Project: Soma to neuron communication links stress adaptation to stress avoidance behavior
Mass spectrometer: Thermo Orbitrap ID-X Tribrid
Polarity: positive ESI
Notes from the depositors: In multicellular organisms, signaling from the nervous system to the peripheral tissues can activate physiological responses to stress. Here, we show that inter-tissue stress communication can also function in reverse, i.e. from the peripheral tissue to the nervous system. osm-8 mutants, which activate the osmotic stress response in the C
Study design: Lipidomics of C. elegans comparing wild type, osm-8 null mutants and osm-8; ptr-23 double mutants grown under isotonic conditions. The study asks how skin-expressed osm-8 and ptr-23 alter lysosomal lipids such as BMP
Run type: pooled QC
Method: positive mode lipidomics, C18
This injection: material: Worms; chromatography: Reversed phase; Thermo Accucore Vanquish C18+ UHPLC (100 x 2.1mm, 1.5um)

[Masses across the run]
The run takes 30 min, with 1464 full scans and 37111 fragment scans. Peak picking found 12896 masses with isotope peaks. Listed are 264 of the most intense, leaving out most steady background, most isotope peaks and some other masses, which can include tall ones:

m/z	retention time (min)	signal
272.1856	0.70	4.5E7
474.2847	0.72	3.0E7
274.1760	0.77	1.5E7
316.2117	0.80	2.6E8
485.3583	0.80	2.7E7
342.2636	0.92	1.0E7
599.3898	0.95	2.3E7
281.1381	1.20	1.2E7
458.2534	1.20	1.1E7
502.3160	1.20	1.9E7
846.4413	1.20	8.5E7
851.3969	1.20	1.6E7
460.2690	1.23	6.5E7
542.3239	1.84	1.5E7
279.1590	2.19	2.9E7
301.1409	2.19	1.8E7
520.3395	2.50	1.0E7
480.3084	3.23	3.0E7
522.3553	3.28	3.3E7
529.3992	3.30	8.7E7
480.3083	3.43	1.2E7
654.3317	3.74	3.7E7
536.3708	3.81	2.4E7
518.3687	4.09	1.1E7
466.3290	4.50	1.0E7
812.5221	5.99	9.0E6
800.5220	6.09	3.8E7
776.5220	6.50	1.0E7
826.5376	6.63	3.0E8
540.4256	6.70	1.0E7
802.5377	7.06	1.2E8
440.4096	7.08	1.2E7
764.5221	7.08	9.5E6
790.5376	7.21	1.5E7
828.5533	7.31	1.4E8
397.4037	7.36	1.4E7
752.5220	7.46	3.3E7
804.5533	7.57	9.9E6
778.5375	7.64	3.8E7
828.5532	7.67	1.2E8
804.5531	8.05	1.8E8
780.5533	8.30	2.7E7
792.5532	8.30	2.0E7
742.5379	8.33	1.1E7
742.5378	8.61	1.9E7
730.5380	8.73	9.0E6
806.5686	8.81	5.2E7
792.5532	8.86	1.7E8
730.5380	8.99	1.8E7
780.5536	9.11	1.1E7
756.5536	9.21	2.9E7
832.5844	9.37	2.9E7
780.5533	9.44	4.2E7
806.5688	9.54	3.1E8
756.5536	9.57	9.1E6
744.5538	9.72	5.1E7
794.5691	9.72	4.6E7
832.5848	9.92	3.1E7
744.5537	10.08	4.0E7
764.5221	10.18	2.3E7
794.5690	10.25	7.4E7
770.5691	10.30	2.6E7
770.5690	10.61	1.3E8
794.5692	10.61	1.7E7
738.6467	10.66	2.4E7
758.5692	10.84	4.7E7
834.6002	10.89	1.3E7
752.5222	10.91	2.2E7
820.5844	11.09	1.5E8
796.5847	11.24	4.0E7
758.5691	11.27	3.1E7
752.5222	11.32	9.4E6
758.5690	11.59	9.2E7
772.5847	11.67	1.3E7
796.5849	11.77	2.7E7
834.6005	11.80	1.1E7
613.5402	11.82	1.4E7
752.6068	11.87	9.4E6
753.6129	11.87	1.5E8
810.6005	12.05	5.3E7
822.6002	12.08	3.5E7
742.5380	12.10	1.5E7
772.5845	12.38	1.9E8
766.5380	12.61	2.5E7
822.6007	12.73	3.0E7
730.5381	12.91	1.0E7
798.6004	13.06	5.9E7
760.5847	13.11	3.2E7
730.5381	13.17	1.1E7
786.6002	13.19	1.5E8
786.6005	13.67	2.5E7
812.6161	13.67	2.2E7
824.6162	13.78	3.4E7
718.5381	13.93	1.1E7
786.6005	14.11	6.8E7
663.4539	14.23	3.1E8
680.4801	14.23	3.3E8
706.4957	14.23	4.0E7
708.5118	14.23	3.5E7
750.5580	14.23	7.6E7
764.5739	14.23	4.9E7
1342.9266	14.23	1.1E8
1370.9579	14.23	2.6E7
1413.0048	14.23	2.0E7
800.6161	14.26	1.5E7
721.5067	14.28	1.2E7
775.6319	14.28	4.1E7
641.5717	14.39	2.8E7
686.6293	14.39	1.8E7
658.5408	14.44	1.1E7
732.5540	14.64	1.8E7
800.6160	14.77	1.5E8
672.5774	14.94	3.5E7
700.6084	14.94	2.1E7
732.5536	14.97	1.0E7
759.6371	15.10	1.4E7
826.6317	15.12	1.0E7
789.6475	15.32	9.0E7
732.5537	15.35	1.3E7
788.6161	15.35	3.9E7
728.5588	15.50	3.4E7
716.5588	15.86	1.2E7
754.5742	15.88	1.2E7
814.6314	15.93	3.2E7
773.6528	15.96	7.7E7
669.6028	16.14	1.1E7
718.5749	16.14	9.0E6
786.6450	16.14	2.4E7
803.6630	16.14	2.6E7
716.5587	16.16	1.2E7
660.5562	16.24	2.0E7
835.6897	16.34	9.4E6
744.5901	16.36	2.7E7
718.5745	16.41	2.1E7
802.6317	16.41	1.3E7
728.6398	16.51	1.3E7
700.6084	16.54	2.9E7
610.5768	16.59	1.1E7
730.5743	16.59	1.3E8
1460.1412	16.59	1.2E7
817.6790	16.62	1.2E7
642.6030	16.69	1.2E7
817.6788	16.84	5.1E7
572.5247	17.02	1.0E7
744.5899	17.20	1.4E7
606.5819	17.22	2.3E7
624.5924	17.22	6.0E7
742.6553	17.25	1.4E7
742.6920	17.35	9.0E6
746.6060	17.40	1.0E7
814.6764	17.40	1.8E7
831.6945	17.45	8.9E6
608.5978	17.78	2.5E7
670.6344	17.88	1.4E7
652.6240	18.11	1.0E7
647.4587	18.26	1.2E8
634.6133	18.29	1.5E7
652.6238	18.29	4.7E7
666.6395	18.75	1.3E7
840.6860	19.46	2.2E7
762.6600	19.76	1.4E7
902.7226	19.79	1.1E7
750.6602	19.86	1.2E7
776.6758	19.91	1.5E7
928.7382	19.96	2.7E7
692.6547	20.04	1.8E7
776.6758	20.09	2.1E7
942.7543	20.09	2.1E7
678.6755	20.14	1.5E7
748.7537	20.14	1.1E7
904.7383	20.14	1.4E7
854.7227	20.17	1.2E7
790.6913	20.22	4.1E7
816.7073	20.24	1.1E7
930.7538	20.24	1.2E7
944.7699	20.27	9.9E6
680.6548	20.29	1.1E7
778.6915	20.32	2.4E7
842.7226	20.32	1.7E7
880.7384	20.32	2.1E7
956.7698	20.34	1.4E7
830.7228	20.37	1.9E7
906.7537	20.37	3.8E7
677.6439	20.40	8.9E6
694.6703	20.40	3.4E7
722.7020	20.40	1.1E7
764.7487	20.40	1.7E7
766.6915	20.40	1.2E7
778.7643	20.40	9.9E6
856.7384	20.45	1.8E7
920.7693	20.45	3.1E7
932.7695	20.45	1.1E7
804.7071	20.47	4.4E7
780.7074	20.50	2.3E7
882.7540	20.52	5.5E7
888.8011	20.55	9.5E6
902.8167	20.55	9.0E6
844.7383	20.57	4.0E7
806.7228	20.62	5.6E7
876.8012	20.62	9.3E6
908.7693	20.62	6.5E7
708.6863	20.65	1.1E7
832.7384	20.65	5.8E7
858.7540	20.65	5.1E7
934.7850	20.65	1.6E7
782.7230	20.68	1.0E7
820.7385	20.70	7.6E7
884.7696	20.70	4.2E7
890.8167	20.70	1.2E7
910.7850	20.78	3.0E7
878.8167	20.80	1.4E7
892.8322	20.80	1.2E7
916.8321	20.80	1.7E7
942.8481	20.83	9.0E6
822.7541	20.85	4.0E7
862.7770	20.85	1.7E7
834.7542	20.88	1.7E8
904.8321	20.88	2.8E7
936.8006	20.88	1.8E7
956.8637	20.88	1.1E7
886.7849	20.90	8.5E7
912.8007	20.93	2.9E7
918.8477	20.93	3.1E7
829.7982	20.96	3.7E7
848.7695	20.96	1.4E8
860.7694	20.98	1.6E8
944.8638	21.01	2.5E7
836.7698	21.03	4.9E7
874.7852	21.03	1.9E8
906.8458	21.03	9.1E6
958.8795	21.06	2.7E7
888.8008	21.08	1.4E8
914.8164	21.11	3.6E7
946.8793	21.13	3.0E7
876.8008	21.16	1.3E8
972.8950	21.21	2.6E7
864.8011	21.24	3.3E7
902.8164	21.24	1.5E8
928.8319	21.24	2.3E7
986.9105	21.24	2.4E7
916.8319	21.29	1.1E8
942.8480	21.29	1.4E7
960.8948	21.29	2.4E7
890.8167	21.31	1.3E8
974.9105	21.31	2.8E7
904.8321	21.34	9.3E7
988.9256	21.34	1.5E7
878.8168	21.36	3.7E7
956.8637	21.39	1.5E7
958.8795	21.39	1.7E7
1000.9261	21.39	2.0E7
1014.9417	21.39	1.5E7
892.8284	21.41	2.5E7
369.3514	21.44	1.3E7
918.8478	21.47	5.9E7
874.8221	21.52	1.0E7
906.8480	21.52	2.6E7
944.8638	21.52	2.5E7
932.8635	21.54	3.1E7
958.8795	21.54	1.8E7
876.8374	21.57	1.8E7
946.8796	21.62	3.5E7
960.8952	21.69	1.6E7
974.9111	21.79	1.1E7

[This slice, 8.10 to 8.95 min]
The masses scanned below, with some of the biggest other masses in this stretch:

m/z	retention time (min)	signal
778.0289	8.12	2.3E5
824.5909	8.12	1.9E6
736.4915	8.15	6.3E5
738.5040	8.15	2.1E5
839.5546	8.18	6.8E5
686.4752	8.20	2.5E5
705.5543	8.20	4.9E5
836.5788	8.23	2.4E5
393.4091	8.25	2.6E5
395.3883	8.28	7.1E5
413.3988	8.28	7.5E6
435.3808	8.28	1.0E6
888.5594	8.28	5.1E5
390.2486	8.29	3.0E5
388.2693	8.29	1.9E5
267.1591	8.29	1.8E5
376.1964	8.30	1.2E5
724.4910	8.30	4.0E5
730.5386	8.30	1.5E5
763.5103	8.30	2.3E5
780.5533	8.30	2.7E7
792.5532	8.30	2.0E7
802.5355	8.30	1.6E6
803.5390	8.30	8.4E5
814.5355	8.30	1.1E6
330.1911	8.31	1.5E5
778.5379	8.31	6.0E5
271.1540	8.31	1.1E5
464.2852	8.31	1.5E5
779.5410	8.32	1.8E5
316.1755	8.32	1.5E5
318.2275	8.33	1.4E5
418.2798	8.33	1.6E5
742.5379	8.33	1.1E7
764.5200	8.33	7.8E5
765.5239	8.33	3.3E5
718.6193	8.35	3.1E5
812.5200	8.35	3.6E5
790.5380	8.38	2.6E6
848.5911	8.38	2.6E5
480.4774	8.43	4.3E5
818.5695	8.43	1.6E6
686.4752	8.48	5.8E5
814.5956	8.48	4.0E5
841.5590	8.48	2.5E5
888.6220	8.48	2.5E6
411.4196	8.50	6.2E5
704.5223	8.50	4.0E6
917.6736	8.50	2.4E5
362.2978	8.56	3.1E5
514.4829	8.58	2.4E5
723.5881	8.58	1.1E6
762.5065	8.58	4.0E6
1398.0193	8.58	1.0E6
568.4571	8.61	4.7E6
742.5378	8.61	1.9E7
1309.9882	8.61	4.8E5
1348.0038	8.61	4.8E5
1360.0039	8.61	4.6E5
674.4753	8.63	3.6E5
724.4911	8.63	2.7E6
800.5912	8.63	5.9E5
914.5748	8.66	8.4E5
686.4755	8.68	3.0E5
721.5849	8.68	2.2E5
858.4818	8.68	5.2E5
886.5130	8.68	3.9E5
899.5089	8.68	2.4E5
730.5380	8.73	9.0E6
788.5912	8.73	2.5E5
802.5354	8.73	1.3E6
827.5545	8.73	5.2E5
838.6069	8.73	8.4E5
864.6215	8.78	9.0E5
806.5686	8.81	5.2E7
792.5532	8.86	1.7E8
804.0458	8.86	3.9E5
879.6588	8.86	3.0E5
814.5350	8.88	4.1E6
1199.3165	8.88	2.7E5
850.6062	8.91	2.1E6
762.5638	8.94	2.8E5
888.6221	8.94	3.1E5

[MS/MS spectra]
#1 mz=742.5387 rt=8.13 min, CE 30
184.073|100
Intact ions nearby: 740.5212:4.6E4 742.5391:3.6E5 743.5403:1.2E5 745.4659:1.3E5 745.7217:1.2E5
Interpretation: Ion formula C41H77NO8P+; adduct and structure open. Confidence 0.99.
Fragment ions:
184.073 C5H15NO4P+

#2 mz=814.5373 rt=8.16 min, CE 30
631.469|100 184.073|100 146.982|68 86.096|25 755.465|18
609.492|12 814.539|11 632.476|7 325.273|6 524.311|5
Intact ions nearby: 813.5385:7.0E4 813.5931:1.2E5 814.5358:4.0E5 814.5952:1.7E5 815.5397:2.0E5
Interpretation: Ion formula C45H78NNaO8P+; adduct and structure open. Confidence 0.99. Class: Glycerophospholipids.
Fragment ions:
814.539 C45H78NNaO8P+ (precursor)
632.476 C36H68NNaO4P+
325.273 C20H37O3+
146.982 C2H5NaO4P+
86.096 C5H12N+

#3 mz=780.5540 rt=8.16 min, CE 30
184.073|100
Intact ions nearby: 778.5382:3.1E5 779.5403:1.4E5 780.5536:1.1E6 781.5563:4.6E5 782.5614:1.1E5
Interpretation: Likely formula C44H78NO8P ([M+H]+, ion C44H79NO8P+). Confidence 1.00.
Fragment ions:
184.073 C5H15NO4P+

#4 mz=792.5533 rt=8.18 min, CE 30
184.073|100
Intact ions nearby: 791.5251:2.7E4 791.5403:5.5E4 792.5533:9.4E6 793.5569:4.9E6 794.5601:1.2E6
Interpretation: Best ion formula, uncertain: C45H79NO8P+.
Fragment ions:
184.073 C5H15NO4P+

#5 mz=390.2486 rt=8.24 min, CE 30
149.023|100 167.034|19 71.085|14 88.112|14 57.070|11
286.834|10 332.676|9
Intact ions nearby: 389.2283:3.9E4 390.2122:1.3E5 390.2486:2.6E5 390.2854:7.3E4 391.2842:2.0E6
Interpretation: Fragments with one fitting formula: 88.112 C5H14N+, 71.085 C5H11+, 57.070 C4H9+.

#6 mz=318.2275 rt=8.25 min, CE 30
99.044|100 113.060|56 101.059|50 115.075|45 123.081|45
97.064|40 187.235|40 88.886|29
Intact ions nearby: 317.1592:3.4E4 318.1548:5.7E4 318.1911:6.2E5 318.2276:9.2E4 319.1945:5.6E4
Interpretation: Best ion formula, uncertain: C16H32NO5+. Confidence 0.83. The spectrum may be mixed.
Fragment ions:
123.081 C8H11O+
115.075 C6H11O2+
113.060 C6H9O2+
101.059 C5H9O2+
99.044 C5H7O2+
97.064 C6H9O+

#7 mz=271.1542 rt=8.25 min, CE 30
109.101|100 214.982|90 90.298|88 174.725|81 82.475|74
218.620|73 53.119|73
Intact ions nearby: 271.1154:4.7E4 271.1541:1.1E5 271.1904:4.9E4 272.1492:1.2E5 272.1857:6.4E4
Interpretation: Best ion formula, uncertain: C14H23O5+. This ion alone may not settle the call. Much of the strong signal is not assigned to this ion. The spectrum may be mixed.

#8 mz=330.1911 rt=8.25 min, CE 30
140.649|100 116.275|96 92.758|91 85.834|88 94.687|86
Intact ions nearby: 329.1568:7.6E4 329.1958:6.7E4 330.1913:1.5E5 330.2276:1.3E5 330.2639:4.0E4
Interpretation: Best ion formula, uncertain: C16H28NO6+. This scan alone may not settle the call. Much of the strong signal is not assigned to this ion. The spectrum may be mixed.

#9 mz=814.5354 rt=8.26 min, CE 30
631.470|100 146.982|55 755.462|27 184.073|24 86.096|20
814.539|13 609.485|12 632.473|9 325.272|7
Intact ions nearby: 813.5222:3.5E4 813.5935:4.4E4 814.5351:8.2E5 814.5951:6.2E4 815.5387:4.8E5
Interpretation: Likely formula C45H78NO8P ([M+Na]+, ion C45H78NNaO8P+). Confidence 0.99. Class: Glycerophospholipids.
Fragment ions:
814.539 C45H78NNaO8P+ (precursor)
755.462 C42H69NaO8P+ (C3H9N lost)
146.982 C2H5NaO4P+
86.096 C5H12N+

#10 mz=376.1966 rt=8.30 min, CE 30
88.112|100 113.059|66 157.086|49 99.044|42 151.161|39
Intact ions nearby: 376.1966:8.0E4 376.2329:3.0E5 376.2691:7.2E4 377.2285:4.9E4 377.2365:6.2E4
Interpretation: Best ion formula, uncertain: C17H30NO8+. This scan alone may not settle the call. Confidence 0.84. The spectrum may be mixed.
Fragment ions:
157.086 C8H13O3+
113.059 C6H9O2+
99.044 C5H7O2+

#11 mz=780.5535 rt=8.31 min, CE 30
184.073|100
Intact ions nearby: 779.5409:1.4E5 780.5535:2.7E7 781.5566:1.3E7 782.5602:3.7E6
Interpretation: Likely formula C44H78NO8P ([M+H]+, ion C44H79NO8P+). Confidence 1.00.
Fragment ions:
184.073 C5H15NO4P+

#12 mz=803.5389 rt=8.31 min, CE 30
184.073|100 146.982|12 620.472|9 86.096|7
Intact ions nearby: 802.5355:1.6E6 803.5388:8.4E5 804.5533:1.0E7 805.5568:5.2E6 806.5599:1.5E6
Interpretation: Ion formula C44H78NNaO8P+; adduct and structure open. The selected precursor is its M+1 isotope peak. Confidence 0.97.

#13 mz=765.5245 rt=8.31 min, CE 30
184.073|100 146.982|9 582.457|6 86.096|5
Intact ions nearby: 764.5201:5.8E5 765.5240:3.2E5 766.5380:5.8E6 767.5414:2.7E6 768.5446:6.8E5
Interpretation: Ion formula C41H76NNaO8P+; adduct and structure open. Confidence 0.91. Class: Glycerophospholipids. The selected precursor is its M+1 isotope peak.

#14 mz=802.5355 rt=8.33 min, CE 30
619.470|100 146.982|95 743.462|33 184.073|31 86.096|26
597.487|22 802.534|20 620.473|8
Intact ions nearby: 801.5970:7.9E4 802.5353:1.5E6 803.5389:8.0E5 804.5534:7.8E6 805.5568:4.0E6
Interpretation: Appears at about the same time as scan 3, and the two masses fit one molecule, C44H78NO8P, as [M+H]+ there and [M+Na]+ here. That would make the ion C44H78NNaO8P+.
Fragment ions:
802.534 C44H78NNaO8P+ (precursor)
743.462 C41H69NaO8P+ (C3H9N lost)
597.487 C39H65O4+
146.982 C2H5NaO4P+
86.096 C5H12N+

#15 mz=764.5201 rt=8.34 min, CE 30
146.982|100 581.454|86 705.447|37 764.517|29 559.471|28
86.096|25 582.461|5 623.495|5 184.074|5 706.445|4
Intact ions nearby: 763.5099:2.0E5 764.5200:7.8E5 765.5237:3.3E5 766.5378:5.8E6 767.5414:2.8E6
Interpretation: Likely formula C41H76NO8P ([M+Na]+, ion C41H76NNaO8P+). Confidence 0.97. Class: Glycerophospholipids.
Fragment ions:
764.517 C41H76NNaO8P+ (precursor)
705.447 C38H67NaO8P+ (C3H9N lost)
582.461 C32H66NNaO4P+
559.471 C36H63O4+
146.982 C2H5NaO4P+
86.096 C5H12N+

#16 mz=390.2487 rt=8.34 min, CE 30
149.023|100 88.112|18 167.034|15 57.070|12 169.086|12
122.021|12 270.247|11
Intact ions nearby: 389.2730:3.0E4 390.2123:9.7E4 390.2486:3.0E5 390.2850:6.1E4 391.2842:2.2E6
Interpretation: Fragments with one fitting formula: 169.086 C9H13O3+, 88.112 C5H14N+, 57.070 C4H9+.

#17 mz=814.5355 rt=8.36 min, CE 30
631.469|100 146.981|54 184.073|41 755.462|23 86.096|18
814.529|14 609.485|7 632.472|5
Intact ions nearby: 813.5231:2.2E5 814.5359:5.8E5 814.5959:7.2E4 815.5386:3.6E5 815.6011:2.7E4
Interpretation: Likely formula C45H78NO8P ([M+Na]+, ion C45H78NNaO8P+). Confidence 0.99. Class: Glycerophospholipids.
Fragment ions:
814.529 C45H78NNaO8P+ (precursor)
755.462 C42H69NaO8P+ (C3H9N lost)
146.981 C2H5NaO4P+
86.096 C5H12N+

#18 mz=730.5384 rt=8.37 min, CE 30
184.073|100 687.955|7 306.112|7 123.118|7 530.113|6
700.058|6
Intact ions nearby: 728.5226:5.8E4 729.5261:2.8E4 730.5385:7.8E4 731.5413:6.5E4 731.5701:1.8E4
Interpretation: PC 32:2, C40H76NO8P, [M+H]+; phosphatidylcholine by its class-specific fragments.
Fragment ions:
184.073 C5H15NO4P+
123.118 C9H15+

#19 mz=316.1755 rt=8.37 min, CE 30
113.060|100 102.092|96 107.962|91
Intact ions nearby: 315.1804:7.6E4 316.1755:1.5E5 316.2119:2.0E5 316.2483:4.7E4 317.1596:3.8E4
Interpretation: Best ion formula, uncertain: C15H26NO6+. This scan alone may not settle the call. Confidence 0.72. The spectrum may be mixed.
Fragment ions:
113.060 C6H9O2+
102.092 C5H12NO+

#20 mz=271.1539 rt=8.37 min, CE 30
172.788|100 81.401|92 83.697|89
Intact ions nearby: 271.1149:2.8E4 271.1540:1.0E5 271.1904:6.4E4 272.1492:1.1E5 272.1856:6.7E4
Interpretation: Best ion formula, uncertain: C14H23O5+. This ion alone may not settle the call. Much of the strong signal is not assigned to this ion.

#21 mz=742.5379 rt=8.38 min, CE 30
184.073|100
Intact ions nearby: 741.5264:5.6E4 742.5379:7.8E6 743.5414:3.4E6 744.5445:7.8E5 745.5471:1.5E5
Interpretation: Likely formula C41H76NO8P ([M+H]+, ion C41H77NO8P+). Confidence 0.98. Class: Glycerophospholipids.
Fragment ions:
184.073 C5H15NO4P+

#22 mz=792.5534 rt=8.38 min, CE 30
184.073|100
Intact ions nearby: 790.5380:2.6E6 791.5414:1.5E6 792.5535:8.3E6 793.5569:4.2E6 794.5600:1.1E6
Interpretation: Best ion formula, uncertain: C45H79NO8P+.
Fragment ions:
184.073 C5H15NO4P+

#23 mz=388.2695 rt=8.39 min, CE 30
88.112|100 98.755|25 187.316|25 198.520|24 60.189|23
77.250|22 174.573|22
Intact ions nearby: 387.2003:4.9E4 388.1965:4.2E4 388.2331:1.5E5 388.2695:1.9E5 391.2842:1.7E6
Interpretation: Best ion formula, uncertain: C20H38NO6+. This scan alone may not settle the call. Much of the strong signal is not assigned to this ion. The spectrum may be mixed.

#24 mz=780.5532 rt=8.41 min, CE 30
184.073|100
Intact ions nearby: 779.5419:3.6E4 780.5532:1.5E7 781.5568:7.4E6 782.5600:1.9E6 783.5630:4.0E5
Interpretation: Likely formula C44H78NO8P ([M+H]+, ion C44H79NO8P+). Confidence 1.00. Class: Glycerophospholipids.
Fragment ions:
184.073 C5H15NO4P+

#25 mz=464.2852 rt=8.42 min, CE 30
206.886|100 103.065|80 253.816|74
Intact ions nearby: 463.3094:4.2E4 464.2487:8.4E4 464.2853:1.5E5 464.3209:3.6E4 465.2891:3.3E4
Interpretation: Best ion formula, uncertain: C22H42NO9+. This ion alone may not settle the call. Much of the strong signal is not assigned to this ion.

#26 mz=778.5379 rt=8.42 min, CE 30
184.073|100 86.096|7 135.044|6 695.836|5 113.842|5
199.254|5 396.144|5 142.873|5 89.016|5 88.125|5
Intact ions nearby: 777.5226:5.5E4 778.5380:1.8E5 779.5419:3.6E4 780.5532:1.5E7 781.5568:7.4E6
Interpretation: [M+H]+ of PC 36:6, C44H76NO8P (rule-based lipid annotation). Sum composition; the individual chains are not resolved.
Fragment ions:
184.073 C5H15NO4P+
135.044 C8H7O2+
86.096 C5H12N+

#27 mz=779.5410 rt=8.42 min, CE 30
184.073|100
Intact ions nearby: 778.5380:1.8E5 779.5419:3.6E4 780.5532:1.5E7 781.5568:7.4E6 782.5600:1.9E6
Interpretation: Probably PC 36:6, C44H76NO8P, as [M+H]+. The selected precursor is its M+1 isotope peak. Confidence 0.83.

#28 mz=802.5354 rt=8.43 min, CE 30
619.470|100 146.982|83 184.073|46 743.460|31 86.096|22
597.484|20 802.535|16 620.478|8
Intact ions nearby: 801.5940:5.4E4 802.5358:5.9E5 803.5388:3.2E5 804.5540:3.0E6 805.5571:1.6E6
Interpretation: This mass peaks at the same time as that of scan 3, and together they fit one molecule, C44H78NO8P, as [M+H]+ there and [M+Na]+ here. So this ion is probably C44H78NNaO8P+.
Fragment ions:
802.535 C44H78NNaO8P+ (precursor)
743.460 C41H69NaO8P+ (C3H9N lost)
146.982 C2H5NaO4P+
86.096 C5H12N+

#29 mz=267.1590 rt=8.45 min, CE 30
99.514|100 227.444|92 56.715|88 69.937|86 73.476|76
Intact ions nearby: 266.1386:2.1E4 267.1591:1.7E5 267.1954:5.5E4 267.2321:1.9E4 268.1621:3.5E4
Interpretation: Best ion formula, uncertain: C15H23O4+. This scan alone may not settle the call. Much of the strong signal is not assigned to this ion.

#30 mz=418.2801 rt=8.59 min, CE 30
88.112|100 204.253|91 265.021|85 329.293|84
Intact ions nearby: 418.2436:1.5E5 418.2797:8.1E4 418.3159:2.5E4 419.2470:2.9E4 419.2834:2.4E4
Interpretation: Best ion formula, uncertain: C21H40NO7+. This scan alone may not settle the call. Confidence 0.88. The spectrum may be mixed.
Fragment ions:
88.112 C5H14N+

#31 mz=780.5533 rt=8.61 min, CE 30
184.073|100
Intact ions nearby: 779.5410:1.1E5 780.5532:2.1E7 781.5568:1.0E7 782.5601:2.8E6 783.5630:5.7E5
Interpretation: Likely formula C44H78NO8P ([M+H]+, ion C44H79NO8P+). Confidence 1.00. Class: Glycerophospholipids.
Fragment ions:
184.073 C5H15NO4P+

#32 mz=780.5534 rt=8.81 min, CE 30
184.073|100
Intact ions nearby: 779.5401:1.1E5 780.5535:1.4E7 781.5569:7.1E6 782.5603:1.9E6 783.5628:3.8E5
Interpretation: Likely formula C44H78NO8P ([M+H]+, ion C44H79NO8P+). Confidence 1.00. Class: Glycerophospholipids.
Fragment ions:
184.073 C5H15NO4P+

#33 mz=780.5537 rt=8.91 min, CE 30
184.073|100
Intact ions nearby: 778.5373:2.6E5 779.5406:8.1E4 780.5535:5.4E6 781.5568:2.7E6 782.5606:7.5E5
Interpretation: Likely formula C44H78NO8P ([M+H]+, ion C44H79NO8P+). Confidence 1.00.
Fragment ions:
184.073 C5H15NO4P+

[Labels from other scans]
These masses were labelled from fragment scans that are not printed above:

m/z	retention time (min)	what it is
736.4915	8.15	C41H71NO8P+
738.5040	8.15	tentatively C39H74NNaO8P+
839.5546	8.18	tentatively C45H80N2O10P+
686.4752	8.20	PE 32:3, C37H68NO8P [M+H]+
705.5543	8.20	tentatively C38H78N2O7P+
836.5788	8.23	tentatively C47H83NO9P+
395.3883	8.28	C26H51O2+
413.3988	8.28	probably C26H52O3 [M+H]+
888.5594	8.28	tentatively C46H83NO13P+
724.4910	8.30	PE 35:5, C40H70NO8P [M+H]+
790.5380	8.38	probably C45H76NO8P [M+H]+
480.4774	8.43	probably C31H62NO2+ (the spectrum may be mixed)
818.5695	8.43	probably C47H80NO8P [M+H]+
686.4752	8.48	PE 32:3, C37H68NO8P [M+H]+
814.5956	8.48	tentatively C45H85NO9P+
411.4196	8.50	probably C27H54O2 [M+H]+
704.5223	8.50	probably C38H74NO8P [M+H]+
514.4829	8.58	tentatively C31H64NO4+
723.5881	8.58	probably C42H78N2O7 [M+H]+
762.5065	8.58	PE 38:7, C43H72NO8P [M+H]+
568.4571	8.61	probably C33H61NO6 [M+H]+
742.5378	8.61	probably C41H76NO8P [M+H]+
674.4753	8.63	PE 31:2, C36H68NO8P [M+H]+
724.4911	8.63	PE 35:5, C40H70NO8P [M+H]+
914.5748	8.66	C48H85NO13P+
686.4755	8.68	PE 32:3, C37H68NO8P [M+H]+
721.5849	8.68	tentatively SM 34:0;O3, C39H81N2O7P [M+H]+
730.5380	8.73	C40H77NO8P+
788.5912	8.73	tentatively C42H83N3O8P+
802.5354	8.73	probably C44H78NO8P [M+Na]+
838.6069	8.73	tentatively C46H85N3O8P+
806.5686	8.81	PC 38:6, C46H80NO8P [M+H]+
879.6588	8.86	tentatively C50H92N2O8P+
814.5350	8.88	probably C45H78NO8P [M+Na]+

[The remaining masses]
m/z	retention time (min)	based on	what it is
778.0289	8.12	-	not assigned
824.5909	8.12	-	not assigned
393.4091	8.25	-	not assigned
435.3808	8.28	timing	probably [M+Na]+ of the molecule that gives 413.3988 (C26H52O3)
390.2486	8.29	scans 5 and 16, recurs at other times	not assigned (perhaps background, or a peak's tail)
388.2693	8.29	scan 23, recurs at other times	tentatively C20H38NO6+ (the spectrum may be mixed) (perhaps background, or a peak's tail)
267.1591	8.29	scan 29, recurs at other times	tentatively C15H23O4+ (the spectrum may be mixed) (perhaps background, or a peak's tail)
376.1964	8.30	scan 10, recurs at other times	tentatively C17H30NO8+ (the spectrum may be mixed) (perhaps background, or a peak's tail)
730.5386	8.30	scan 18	PC 32:2, C40H76NO8P [M+H]+
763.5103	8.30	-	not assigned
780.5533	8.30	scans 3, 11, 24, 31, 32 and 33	probably C44H78NO8P [M+H]+
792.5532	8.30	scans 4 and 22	tentatively C45H79NO8P+
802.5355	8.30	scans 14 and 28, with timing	probably [M+Na]+ of the molecule that gives 780.5533 (C44H78NO8P)
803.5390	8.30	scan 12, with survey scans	probably an isotope peak of 802.5355
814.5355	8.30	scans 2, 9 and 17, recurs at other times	probably C45H78NO8P [M+Na]+ (perhaps background, or a peak's tail)
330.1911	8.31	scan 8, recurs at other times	tentatively C16H28NO6+ (the spectrum may be mixed) (perhaps background, or a peak's tail)
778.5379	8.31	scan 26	PC 36:6, C44H76NO8P [M+H]+
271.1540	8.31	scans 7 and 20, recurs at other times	tentatively C14H23O5+ (the spectrum may be mixed) (perhaps background, or a peak's tail)
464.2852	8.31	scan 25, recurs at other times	tentatively C22H42NO9+ (the spectrum may be mixed) (perhaps background, or a peak's tail)
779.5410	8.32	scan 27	perhaps an isotope peak of C44H77NO8P+
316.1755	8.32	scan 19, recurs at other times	tentatively C15H26NO6+ (the spectrum may be mixed) (perhaps background, or a peak's tail)
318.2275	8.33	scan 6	tentatively C16H32NO5+ (the spectrum may be mixed)
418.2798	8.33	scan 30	tentatively C21H40NO7+ (the spectrum may be mixed)
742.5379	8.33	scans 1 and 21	probably C41H76NO8P [M+H]+
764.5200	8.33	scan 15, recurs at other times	probably C41H76NO8P [M+Na]+ (perhaps background, or a peak's tail)
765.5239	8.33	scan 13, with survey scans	probably an isotope peak of 764.5200
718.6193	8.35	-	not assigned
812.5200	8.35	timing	probably [M+Na]+ of the molecule that gives 790.5380 (C45H76NO8P)
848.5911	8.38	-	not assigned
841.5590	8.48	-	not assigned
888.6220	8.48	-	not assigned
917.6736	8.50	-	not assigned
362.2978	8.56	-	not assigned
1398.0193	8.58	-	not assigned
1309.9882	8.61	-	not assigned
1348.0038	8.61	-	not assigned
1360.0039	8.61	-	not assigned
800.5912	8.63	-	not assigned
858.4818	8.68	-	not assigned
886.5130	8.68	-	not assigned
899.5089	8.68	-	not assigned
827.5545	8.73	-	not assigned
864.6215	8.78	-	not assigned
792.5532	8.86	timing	probably [M+H]+ of the molecule that gives 814.5350 (C45H78NO8P)
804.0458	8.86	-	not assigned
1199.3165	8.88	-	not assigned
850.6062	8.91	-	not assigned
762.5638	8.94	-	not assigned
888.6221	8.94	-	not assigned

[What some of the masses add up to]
- At 8.28 min, 2 masses probably come from one molecule, C26H52O3: 413.3988 [M+H]+ and 435.3808 [M+Na]+.
- At 8.30 min, 2 masses probably come from one molecule, C44H78NO8P: 780.5533 [M+H]+ and 802.5355 [M+Na]+.
- At 8.38 min, 2 masses probably come from one molecule, C45H76NO8P: 790.5380 [M+H]+ and 812.5200 [M+Na]+.
- At 8.88 min, 2 masses probably come from one molecule, C45H78NO8P: 814.5350 [M+Na]+ and 792.5532 [M+H]+.